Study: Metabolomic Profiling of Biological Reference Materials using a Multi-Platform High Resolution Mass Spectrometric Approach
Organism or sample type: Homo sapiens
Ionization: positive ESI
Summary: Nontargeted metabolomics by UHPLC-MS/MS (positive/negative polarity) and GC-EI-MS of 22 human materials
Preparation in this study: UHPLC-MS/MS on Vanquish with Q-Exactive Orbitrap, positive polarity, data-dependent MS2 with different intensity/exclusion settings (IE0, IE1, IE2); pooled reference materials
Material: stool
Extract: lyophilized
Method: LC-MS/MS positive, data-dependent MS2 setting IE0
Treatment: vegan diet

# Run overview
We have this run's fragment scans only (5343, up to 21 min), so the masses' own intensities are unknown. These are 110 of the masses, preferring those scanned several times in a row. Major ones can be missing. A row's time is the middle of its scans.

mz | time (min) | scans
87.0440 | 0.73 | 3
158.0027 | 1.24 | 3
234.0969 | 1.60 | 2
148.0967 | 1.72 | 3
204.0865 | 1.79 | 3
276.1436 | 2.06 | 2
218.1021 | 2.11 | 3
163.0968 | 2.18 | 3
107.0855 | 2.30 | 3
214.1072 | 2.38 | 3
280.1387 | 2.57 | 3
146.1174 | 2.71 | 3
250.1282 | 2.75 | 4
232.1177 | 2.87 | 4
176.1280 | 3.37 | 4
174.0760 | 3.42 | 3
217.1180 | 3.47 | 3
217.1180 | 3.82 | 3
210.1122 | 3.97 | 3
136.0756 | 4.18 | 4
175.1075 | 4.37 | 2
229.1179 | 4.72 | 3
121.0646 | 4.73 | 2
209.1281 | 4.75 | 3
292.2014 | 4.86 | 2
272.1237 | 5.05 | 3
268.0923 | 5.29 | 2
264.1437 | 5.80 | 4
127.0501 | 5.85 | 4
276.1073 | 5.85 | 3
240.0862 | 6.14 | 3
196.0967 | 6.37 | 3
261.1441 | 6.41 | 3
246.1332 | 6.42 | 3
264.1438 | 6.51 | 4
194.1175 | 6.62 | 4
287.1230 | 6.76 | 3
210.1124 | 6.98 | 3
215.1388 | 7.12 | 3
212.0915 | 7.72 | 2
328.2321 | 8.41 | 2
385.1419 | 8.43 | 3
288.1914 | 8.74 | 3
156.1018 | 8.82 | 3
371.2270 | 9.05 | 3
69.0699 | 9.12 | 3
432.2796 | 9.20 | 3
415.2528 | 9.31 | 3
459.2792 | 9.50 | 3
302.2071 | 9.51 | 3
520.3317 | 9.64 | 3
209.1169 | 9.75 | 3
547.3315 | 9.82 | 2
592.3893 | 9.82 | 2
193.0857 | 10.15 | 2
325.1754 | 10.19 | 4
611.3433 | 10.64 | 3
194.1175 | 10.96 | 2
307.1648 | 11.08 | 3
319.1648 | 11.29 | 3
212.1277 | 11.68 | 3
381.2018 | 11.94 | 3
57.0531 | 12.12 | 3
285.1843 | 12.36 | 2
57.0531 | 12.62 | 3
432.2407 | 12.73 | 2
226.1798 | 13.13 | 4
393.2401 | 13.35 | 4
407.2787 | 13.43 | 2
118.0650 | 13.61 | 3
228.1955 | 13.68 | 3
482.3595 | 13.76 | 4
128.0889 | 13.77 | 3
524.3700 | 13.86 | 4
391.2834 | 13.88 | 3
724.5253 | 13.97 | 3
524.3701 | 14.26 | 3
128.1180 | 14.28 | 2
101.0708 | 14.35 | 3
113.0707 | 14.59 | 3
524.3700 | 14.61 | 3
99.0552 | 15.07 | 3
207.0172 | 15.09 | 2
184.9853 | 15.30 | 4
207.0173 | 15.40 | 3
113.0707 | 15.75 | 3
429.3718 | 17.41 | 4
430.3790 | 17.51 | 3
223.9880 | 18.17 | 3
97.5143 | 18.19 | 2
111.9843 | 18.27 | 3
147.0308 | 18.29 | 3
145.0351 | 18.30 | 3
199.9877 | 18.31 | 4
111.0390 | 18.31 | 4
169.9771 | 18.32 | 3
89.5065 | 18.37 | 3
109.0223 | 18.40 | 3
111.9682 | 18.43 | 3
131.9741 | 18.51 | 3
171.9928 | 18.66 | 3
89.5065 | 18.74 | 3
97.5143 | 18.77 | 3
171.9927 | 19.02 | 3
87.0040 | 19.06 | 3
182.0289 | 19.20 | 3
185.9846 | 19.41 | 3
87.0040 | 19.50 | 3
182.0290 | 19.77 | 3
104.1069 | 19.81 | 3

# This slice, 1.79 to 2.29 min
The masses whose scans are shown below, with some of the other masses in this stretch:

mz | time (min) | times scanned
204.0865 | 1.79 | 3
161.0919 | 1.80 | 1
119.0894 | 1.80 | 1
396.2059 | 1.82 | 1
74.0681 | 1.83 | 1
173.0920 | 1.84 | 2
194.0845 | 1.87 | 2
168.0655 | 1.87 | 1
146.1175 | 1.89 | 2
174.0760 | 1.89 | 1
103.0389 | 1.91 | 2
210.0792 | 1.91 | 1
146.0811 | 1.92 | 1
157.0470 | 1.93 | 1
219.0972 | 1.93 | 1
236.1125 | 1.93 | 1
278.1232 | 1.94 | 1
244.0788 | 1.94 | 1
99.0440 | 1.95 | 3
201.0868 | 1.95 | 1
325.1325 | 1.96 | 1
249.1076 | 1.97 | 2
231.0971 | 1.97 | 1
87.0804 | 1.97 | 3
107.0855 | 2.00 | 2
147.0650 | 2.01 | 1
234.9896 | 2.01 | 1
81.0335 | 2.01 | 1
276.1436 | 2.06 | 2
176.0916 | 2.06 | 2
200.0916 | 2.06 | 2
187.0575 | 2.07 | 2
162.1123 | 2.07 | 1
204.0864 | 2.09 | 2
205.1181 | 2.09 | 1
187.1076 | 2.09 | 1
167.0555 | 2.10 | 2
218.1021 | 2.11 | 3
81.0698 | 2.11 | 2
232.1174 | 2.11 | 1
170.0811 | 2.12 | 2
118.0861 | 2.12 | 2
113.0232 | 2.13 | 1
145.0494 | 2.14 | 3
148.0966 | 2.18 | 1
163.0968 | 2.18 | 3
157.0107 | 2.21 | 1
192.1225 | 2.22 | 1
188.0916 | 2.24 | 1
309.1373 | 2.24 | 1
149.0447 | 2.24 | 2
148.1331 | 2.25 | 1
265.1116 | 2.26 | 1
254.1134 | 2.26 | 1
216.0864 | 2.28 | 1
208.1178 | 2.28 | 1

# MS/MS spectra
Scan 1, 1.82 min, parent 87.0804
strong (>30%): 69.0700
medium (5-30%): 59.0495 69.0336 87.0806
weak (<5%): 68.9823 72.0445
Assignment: Likely formula C5H10O ([M+H]+, ion C5H11O+). Likely class: Organooxygen compounds.
Peaks:
- 87.0806 = C5H11O+ precursor
- 69.0700 = C5H9+ (loss of H2O)
- 59.0495 = C3H7O+ (loss of C2H4)
Candidates for C5H10O [M+H]+, with the chance of each:
- 2-methyl-3-buten-2-ol, C=CC(C)(C)O 27%
- Cyclopentanol, OC1CCCC1 8%
- 2-Pentanone, CCCC(C)=O 3%
- Isovaleraldehyde, CC(C)CC=O 3%
- 2-methylbutanal, CCC(C)C=O 3%
- something else 56%

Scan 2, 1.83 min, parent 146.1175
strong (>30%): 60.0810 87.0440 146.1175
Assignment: [M]+ of C7H16NO2; best candidate, uncertain: Deoxycarnitine, C[N+](C)(C)CCCC(=O)O.
Peaks:
- 146.1175 = C7H16NO2+ precursor
- 87.0440 = C4H7O2+ (loss of C3H9N)
- 60.0810 = C3H10N+ (loss of C4H6O2)
Candidates for C7H16NO2 [M]+, with the chance of each:
- Deoxycarnitine, C[N+](C)(C)CCCC(=O)O 67%
- Acetylcholine, CC(=O)OCC[N+](C)(C)C 16%
- something else 17%

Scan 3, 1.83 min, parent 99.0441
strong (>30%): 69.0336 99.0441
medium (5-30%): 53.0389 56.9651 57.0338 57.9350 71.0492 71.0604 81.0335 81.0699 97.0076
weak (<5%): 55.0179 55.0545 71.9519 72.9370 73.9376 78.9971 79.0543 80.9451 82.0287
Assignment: Ion formula C5H7O2+; adduct and structure open.
Peaks:
- 99.0441 = C5H7O2+ precursor
- 81.0335 = C5H5O+ (loss of H2O)
- 71.0492 = C4H7O+ (loss of CO)
- 69.0336 = C4H5O+ (loss of CH2O)
- 57.0338 = C3H5O+ (loss of C2H2O)
- 55.0545 = C4H7+ (loss of CO2)
- 55.0179 = C3H3O+ (loss of C2H4O)
- 53.0389 = C4H5+ (loss of CH2O2)

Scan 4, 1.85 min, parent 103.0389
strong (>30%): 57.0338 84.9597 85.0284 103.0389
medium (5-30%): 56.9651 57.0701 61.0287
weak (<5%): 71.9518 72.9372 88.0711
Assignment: Likely formula C4H6O3 ([M+H]+, ion C4H7O3+).
Peaks:
- 103.0389 = C4H7O3+ precursor
- 85.0284 = C4H5O2+ (loss of H2O)
- 61.0287 = C2H5O2+ (loss of C2H2O)
- 57.0338 = C3H5O+ (loss of CH2O2)
Candidates for C4H6O3 [M+H]+, with the chance of each:
- Acetoacetic acid, CC(=O)CC(=O)O 9%
- O=C1CC(O)CO1 6%
- 3,4-dihydroxybut-3-en-2-one, CC(=O)C(O)=CO 5%
- something else 80%

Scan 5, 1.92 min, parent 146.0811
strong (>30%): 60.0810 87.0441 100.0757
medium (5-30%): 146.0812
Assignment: Likely formula C6H11NO3 ([M+H]+, ion C6H12NO3+).
Peaks:
- 146.0812 = C6H12NO3+ precursor
- 100.0757 = C5H10NO+ (loss of CH2O2)
- 87.0441 = C4H7O2+ (loss of C2H5NO)
- 60.0810 = C3H10N+ (loss of C3H2O3)

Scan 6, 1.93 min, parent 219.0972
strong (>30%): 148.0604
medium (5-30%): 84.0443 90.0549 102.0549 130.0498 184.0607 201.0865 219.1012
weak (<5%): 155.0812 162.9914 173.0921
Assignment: Likely Alanine glutamate, CC(N)C(=O)NC(CCC(=O)O)C(=O)O or a close isomer (C8H14N2O5, [M+H]+). Likely class: Carboxylic acids and derivatives.
Peaks:
- 201.0865 = C8H13N2O4+ (loss of H2O)
- 184.0607 = C8H10NO4+ (loss of H2O + NH3)
- 173.0921 = C7H13N2O3+ (loss of CH2O2)
- 148.0604 = C5H10NO4+ (loss of C3H5NO)
- 130.0498 = C5H8NO3+ (loss of C3H7NO2)
- 102.0549 = C4H8NO2+
- 90.0549 = C3H8NO2+
- 84.0443 = C4H6NO+

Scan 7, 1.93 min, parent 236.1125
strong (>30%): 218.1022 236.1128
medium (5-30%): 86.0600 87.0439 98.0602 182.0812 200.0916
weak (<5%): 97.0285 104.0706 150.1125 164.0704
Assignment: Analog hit: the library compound | CC(CO)NC(C=O)C(O)C(O)C(O)CO | [M+H]+ | delta -2.0157 | -H2. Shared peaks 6, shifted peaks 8. So [M+H]+ of C9H17NO6. Likely change: two fewer hydrogens (one more ring or double bond). The formula is firmer than the structure.
Peaks:
- 236.1128 = C9H18NO6+ precursor
- 218.1022 = C9H16NO5+ (loss of H2O)
- 200.0916 = C9H14NO4+ (loss of 2 H2O)
- 182.0812 = C9H12NO3+ (loss of 3 H2O)
- 164.0704 = C9H10NO2+
- 98.0602 = C5H8NO+
- 97.0285 = C5H5O2+
- 86.0600 = C4H8NO+

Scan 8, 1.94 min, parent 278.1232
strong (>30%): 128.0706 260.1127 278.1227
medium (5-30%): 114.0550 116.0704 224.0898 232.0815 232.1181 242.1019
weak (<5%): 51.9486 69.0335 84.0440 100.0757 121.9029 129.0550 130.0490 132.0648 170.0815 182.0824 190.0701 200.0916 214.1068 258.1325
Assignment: Likely formula C11H19NO7 ([M+H]+, ion C11H20NO7+). Likely class: Carboxylic acids and derivatives.
Peaks:
- 278.1227 = C11H20NO7+ precursor
- 260.1127 = C11H18NO6+ (loss of H2O)
- 242.1019 = C11H16NO5+ (loss of 2 H2O)
- 232.1181 = C10H18NO5+ (loss of CH2O2)
- 232.0815 = C9H14NO6+ (loss of C2H6O)
- 214.1068 = C10H16NO4+ (loss of CH2O2 + H2O)
- 200.0916 = C9H14NO4+ (loss of C2H6O3)
- 190.0701 = C7H12NO5+ (loss of C4H8O2)
- 170.0815 = C8H12NO3+
- 132.0648 = C5H10NO3+
- 130.0490 = C5H8NO3+
- 129.0550 = C6H9O3+
- 128.0706 = C6H10NO2+
- 116.0704 = C5H10NO2+
- 114.0550 = C5H8NO2+
- 100.0757 = C5H10NO+
- 84.0440 = C4H6NO+
- 69.0335 = C4H5O+
Candidates for C11H19NO7 [M+H]+, with the chance of each:
- N-(1-Deoxy-1-fructosyl)proline, O=C(O)C1CCCN1CC1(O)OC(CO)C(O)C1O 26%
- O=C(O)C1CCCN1CC1(O)OCC(O)C(O)C1O 16%
- O=C(OCC1OC(O)C(O)C(O)C1O)C1CCCN1 4%
- O=CC(O)C(O)C(O)C(O)CN1CCCC1C(=O)O (in silico) 4%
- something else 50%

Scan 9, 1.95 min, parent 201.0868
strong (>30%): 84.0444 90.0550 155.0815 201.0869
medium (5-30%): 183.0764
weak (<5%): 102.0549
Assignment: Comes out with scan 6, and together they fit one molecule, C8H14N2O5, as [M+H]+ there and [M+H-H2O]+ here. So this ion is probably C8H13N2O4+.
Peaks:
- 201.0869 = C8H13N2O4+ precursor
- 183.0764 = C8H11N2O3+ (loss of H2O)
- 155.0815 = C7H11N2O2+ (loss of CH2O2)
- 90.0550 = C3H8NO2+
- 84.0444 = C4H6NO+

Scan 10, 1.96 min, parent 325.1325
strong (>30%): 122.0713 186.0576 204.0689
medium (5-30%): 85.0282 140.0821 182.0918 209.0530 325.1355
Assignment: Tentative formulas, best first: C14H21N4O3S+, score 0.78. If right, neutral C14H20N4O3S, [M+H]+. Under C14H21N4O3S+: assigned ions: 204.0689 C8H14NO3S+, 186.0576 C8H12NO2S+, 182.0918 C8H12N3O2+, 140.0821 C6H10N3O+, 122.0713 C6H8N3+, 85.0282 C4H5O2+.

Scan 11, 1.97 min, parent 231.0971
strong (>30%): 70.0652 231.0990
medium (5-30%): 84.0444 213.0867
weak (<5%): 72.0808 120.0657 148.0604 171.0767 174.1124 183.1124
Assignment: Ion formula C9H15N2O5+; adduct and structure open.
Peaks:
- 231.0990 = C9H15N2O5+ precursor
- 213.0867 = C9H13N2O4+ (loss of H2O)
- 171.0767 = C7H11N2O3+ (loss of C2H4O2)
- 148.0604 = C5H10NO4+ (loss of C4H5NO)
- 84.0444 = C4H6NO+
- 70.0652 = C4H8N+

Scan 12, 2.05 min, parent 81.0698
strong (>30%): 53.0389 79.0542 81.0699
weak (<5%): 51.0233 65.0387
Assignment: Ion formula C6H9+; adduct and structure open.
Peaks:
- 81.0699 = C6H9+ precursor
- 53.0389 = C4H5+ (loss of C2H4)

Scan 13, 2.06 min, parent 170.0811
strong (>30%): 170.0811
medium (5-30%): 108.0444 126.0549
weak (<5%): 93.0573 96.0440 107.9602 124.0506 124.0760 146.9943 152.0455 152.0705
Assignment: Ion formula C8H12NO3+; adduct and structure open.
Peaks:
- 170.0811 = C8H12NO3+ precursor
- 152.0705 = C8H10NO2+ (loss of H2O)
- 126.0549 = C6H8NO2+ (loss of C2H4O)
- 124.0760 = C7H10NO+ (loss of CH2O2)
- 108.0444 = C6H6NO+ (loss of C2H6O2)
- 96.0440 = C5H6NO+ (loss of C3H6O2)
Candidates for C8H11NO3 [M+H]+, with the chance of each:
- 1-(2-hydroxyethyl)-2-(hydroxymethyl)pyridin-4-one, O=c1ccn(CCO)c(CO)c1 10%
- something else 90%

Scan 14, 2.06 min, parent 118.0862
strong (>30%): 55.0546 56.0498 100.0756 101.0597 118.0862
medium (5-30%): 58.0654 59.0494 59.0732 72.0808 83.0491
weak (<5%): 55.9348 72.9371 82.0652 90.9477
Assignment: [M+H]+ of C5H11NO2. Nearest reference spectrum 5-aminopentanoate, C(CN)CCC(=O)O; the fit is partial, so an isomer is as likely. The isomer 3-Amino-2,2-dimethylpropanoic acid (CC(C)(CN)C(=O)O) fits about as well. Compound class: Carboxylic acids and derivatives.
Peaks:
- 118.0862 = C5H12NO2+ precursor
- 101.0597 = C5H9O2+ (loss of NH3)
- 100.0756 = C5H10NO+ (loss of H2O)
- 83.0491 = C5H7O+ (loss of H2O + NH3)
- 82.0652 = C5H8N+ (loss of 2 H2O)
- 72.0808 = C4H10N+ (loss of CH2O2)
- 59.0494 = C3H7O+ (loss of C2H5NO)
- 58.0654 = C3H8N+ (loss of C2H4O2)
- 56.0498 = C3H6N+ (loss of C2H6O2)
- 55.0546 = C4H7+ (loss of CH5NO2)

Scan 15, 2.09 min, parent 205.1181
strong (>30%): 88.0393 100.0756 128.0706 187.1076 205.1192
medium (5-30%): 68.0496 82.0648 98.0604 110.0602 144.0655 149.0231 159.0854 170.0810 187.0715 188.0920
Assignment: Ion formula C8H17N2O4+; adduct and structure open. Likely class: Carboxylic acids and derivatives.
Peaks:
- 205.1192 = C8H17N2O4+ precursor
- 188.0920 = C8H14NO4+ (loss of NH3)
- 187.1076 = C8H15N2O3+ (loss of H2O)
- 170.0810 = C8H12NO3+ (loss of H2O + NH3)
- 144.0655 = C6H10NO3+ (loss of C2H7NO)
- 128.0706 = C6H10NO2+ (loss of C2H7NO2)
- 110.0602 = C6H8NO+
- 100.0756 = C5H10NO+
- 98.0604 = C5H8NO+
- 88.0393 = C3H6NO2+
- 82.0648 = C5H8N+
- 68.0496 = C4H6N+
Candidates for C8H16N2O4 [M+H]+, with the chance of each:
- CC(CC(N)=O)NC(C(=O)O)C(C)O 10%
- something else 90%

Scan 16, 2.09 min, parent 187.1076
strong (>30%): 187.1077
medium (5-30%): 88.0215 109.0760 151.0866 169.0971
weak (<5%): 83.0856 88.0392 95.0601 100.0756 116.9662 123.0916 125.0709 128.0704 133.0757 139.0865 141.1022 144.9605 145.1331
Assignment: Best ion formula, uncertain: C8H15N2O3+.
Peaks:
- 187.1077 = C8H15N2O3+ precursor
- 169.0971 = C8H13N2O2+ (loss of H2O)
- 151.0866 = C8H11N2O+ (loss of 2 H2O)
- 141.1022 = C7H13N2O+ (loss of CH2O2)
- 139.0865 = C7H11N2O+ (loss of CH4O2)
- 128.0704 = C6H10NO2+ (loss of C2H5NO)
- 125.0709 = C6H9N2O+ (loss of C2H6O2)
- 123.0916 = C7H11N2+ (loss of CH2O2 + H2O)
- 109.0760 = C6H9N2+ (loss of C2H6O3)
- 100.0756 = C5H10NO+ (loss of C3H5NO2)
- 95.0601 = C5H7N2+ (loss of C3H8O3)
- 88.0392 = C3H6NO2+ (loss of C5H9NO)
- 83.0856 = C6H11+

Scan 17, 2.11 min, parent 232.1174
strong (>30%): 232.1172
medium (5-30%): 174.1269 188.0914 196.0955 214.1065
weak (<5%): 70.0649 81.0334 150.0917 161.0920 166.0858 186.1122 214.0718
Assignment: Ion formula C10H18NO5+; adduct and structure open.
Peaks:
- 232.1172 = C10H18NO5+ precursor
- 214.1065 = C10H16NO4+ (loss of H2O)
- 188.0914 = C8H14NO4+ (loss of C2H4O)
- 186.1122 = C9H16NO3+ (loss of CH2O2)
- 166.0858 = C9H12NO2+
- 150.0917 = C9H12NO+
- 81.0334 = C5H5O+
- 70.0649 = C4H8N+

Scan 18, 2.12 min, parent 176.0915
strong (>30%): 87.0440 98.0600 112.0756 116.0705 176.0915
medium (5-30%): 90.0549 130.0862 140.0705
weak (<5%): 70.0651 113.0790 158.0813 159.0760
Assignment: Level 3: C7H13NO4 | [M+H]+ | O=C(O)CCCNC(C)C(=O)O or isomer.
Peaks:
- 176.0915 = C7H14NO4+ precursor
- 158.0813 = C7H12NO3+ (loss of H2O)
- 140.0705 = C7H10NO2+ (loss of 2 H2O)
- 130.0862 = C6H12NO2+ (loss of CH2O2)
- 112.0756 = C6H10NO+ (loss of CH2O2 + H2O)
- 90.0549 = C3H8NO2+ (loss of C4H6O2)
- 87.0440 = C4H7O2+ (loss of C3H7NO2)

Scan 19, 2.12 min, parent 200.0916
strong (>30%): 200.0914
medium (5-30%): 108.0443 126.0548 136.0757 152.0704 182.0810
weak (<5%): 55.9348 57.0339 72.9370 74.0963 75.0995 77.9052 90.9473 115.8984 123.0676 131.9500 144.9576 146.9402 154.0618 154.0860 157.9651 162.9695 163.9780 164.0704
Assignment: Ion formula C9H14NO4+; adduct and structure open.
Peaks:
- 200.0914 = C9H14NO4+ precursor
- 182.0810 = C9H12NO3+ (loss of H2O)
- 164.0704 = C9H10NO2+ (loss of 2 H2O)
- 154.0860 = C8H12NO2+ (loss of CH2O2)
- 152.0704 = C8H10NO2+ (loss of CH4O2)
- 136.0757 = C8H10NO+ (loss of CH2O2 + H2O)
- 126.0548 = C6H8NO2+ (loss of C3H6O2)
- 108.0443 = C6H6NO+ (loss of C3H8O3)
- 57.0339 = C3H5O+

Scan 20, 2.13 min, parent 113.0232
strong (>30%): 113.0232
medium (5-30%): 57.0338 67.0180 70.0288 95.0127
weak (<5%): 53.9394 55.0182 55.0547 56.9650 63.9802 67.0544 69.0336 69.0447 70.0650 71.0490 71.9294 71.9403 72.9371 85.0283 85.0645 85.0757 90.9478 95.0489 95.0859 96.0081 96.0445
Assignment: Likely formula C5H4O3 ([M+H]+, ion C5H5O3+).
Peaks:
- 113.0232 = C5H5O3+ precursor
- 95.0127 = C5H3O2+ (loss of H2O)
- 85.0283 = C4H5O2+ (loss of CO)
- 69.0336 = C4H5O+ (loss of CO2)
- 67.0180 = C4H3O+ (loss of CH2O2)
- 57.0338 = C3H5O+ (loss of C2O2)
- 55.0182 = C3H3O+ (loss of C2H2O2)

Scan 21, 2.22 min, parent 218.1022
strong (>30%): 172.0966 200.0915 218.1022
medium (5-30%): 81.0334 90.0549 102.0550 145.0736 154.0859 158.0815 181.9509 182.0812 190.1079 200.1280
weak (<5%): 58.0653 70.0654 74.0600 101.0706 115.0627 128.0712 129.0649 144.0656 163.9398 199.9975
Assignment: Likely formula C9H15NO5 ([M+H]+, ion C9H16NO5+). Likely class: Carboxylic acids and derivatives.
Peaks:
- 218.1022 = C9H16NO5+ precursor
- 200.0915 = C9H14NO4+ (loss of H2O)
- 190.1079 = C8H16NO4+ (loss of CO)
- 182.0812 = C9H12NO3+ (loss of 2 H2O)
- 172.0966 = C8H14NO3+ (loss of CH2O2)
- 158.0815 = C7H12NO3+ (loss of C2H4O2)
- 154.0859 = C8H12NO2+ (loss of CH2O2 + H2O)
- 144.0656 = C6H10NO3+ (loss of C3H6O2)
- 128.0712 = C6H10NO2+ (loss of C3H6O3)
- 102.0550 = C4H8NO2+
- 90.0549 = C3H8NO2+
- 81.0334 = C5H5O+
- 74.0600 = C3H8NO+
- 70.0654 = C4H8N+
- 58.0653 = C3H8N+
Candidates, with the chance of each:
- CC(C(=O)O)N1CC(O)C(O)C(O)C1CO as [M+H-H2O]+ 7%
- O=C(O)C1CCC(O)C2C(O)C(O)CN12 as [M+H]+ 6%
- something else 87%

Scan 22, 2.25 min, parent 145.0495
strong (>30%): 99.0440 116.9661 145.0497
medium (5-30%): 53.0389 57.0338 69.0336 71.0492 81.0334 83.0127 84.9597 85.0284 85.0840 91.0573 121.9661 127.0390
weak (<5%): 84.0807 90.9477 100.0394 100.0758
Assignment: Ion formula C6H9O4+; adduct and structure open.
Peaks:
- 145.0497 = C6H9O4+ precursor
- 127.0390 = C6H7O3+ (loss of H2O)
- 99.0440 = C5H7O2+ (loss of CH2O2)
- 85.0284 = C4H5O2+ (loss of C2H4O2)
- 83.0127 = C4H3O2+ (loss of C2H6O2)
- 81.0334 = C5H5O+ (loss of CH2O2 + H2O)
- 71.0492 = C4H7O+ (loss of C2H2O3)
- 69.0336 = C4H5O+ (loss of C2H4O3)
- 57.0338 = C3H5O+ (loss of C3H4O3)
- 53.0389 = C4H5+ (loss of C2H4O4)

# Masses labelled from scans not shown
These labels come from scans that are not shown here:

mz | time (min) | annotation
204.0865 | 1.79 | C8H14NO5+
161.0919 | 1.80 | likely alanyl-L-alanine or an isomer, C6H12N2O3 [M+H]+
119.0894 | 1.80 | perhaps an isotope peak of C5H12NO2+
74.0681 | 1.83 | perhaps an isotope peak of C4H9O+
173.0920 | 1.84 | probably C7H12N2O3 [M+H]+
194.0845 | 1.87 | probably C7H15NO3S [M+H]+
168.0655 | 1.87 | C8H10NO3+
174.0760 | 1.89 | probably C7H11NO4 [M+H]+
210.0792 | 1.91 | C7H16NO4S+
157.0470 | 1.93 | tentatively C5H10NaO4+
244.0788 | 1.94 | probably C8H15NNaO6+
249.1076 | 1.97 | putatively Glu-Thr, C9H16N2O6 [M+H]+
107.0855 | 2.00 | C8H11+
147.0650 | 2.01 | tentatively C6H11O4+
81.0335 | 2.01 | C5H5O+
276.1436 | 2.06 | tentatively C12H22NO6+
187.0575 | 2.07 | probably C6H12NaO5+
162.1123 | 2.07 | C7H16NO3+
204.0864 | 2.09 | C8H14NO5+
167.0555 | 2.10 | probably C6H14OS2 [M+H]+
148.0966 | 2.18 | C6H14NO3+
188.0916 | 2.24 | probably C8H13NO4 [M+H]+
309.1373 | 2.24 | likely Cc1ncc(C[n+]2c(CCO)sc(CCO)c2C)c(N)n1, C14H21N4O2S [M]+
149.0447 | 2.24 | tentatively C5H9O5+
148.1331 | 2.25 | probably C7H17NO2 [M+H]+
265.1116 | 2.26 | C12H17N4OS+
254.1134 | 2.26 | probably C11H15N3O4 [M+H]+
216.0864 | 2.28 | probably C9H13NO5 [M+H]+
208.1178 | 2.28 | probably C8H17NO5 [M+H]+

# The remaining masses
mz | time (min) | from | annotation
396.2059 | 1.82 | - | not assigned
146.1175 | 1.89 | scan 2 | tentatively Deoxycarnitine, C7H16NO2 [M]+
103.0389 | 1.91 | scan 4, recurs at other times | probably C4H6O3 [M+H]+ (perhaps background, or a peak's tail)
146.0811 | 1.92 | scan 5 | probably C6H11NO3 [M+H]+
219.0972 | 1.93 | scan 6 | likely Alanine glutamate or an isomer, C8H14N2O5 [M+H]+
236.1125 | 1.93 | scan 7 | probably C9H17NO6 [M+H]+
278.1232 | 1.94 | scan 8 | probably C11H19NO7 [M+H]+
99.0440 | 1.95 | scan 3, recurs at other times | C5H7O2+ (perhaps background, or a peak's tail)
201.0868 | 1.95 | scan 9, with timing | probably [M+H-H2O]+ of the molecule that gives 219.0972 (likely Alanine glutamate or an isomer)
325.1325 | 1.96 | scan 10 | not assigned
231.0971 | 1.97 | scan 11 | C9H15N2O5+
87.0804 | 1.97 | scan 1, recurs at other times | probably C5H10O [M+H]+ (perhaps background, or a peak's tail)
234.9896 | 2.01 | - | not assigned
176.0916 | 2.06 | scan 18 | tentatively CC(NCCCC(=O)O)C(=O)O or an isomer, C7H13NO4 [M+H]+
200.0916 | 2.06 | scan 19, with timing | probably [M+H-H2O]+ of the molecule that gives 218.1021 (C9H15NO5)
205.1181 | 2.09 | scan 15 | C8H17N2O4+
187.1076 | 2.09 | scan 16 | tentatively C8H15N2O3+
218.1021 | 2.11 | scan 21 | probably C9H15NO5 [M+H]+
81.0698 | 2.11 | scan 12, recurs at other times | C6H9+ (perhaps background, or a peak's tail)
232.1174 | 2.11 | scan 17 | C10H18NO5+
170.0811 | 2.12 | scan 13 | C8H12NO3+
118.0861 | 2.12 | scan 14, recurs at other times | tentatively 5-aminopentanoate or an isomer, C5H11NO2 [M+H]+ (perhaps background, or a peak's tail)
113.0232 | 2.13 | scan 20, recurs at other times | probably C5H4O3 [M+H]+ (perhaps background, or a peak's tail)
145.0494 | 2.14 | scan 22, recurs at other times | C6H9O4+ (perhaps background, or a peak's tail)
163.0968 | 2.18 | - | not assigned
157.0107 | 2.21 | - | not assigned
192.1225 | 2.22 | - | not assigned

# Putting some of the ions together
- At 1.93 min, 2 masses probably come from one molecule, likely Alanine glutamate or an isomer (C8H14N2O5): 219.0972 [M+H]+ and 201.0868 [M+H-H2O]+.
- At 2.11 min, 2 masses probably come from one molecule, C9H15NO5: 218.1021 [M+H]+ and 200.0916 [M+H-H2O]+.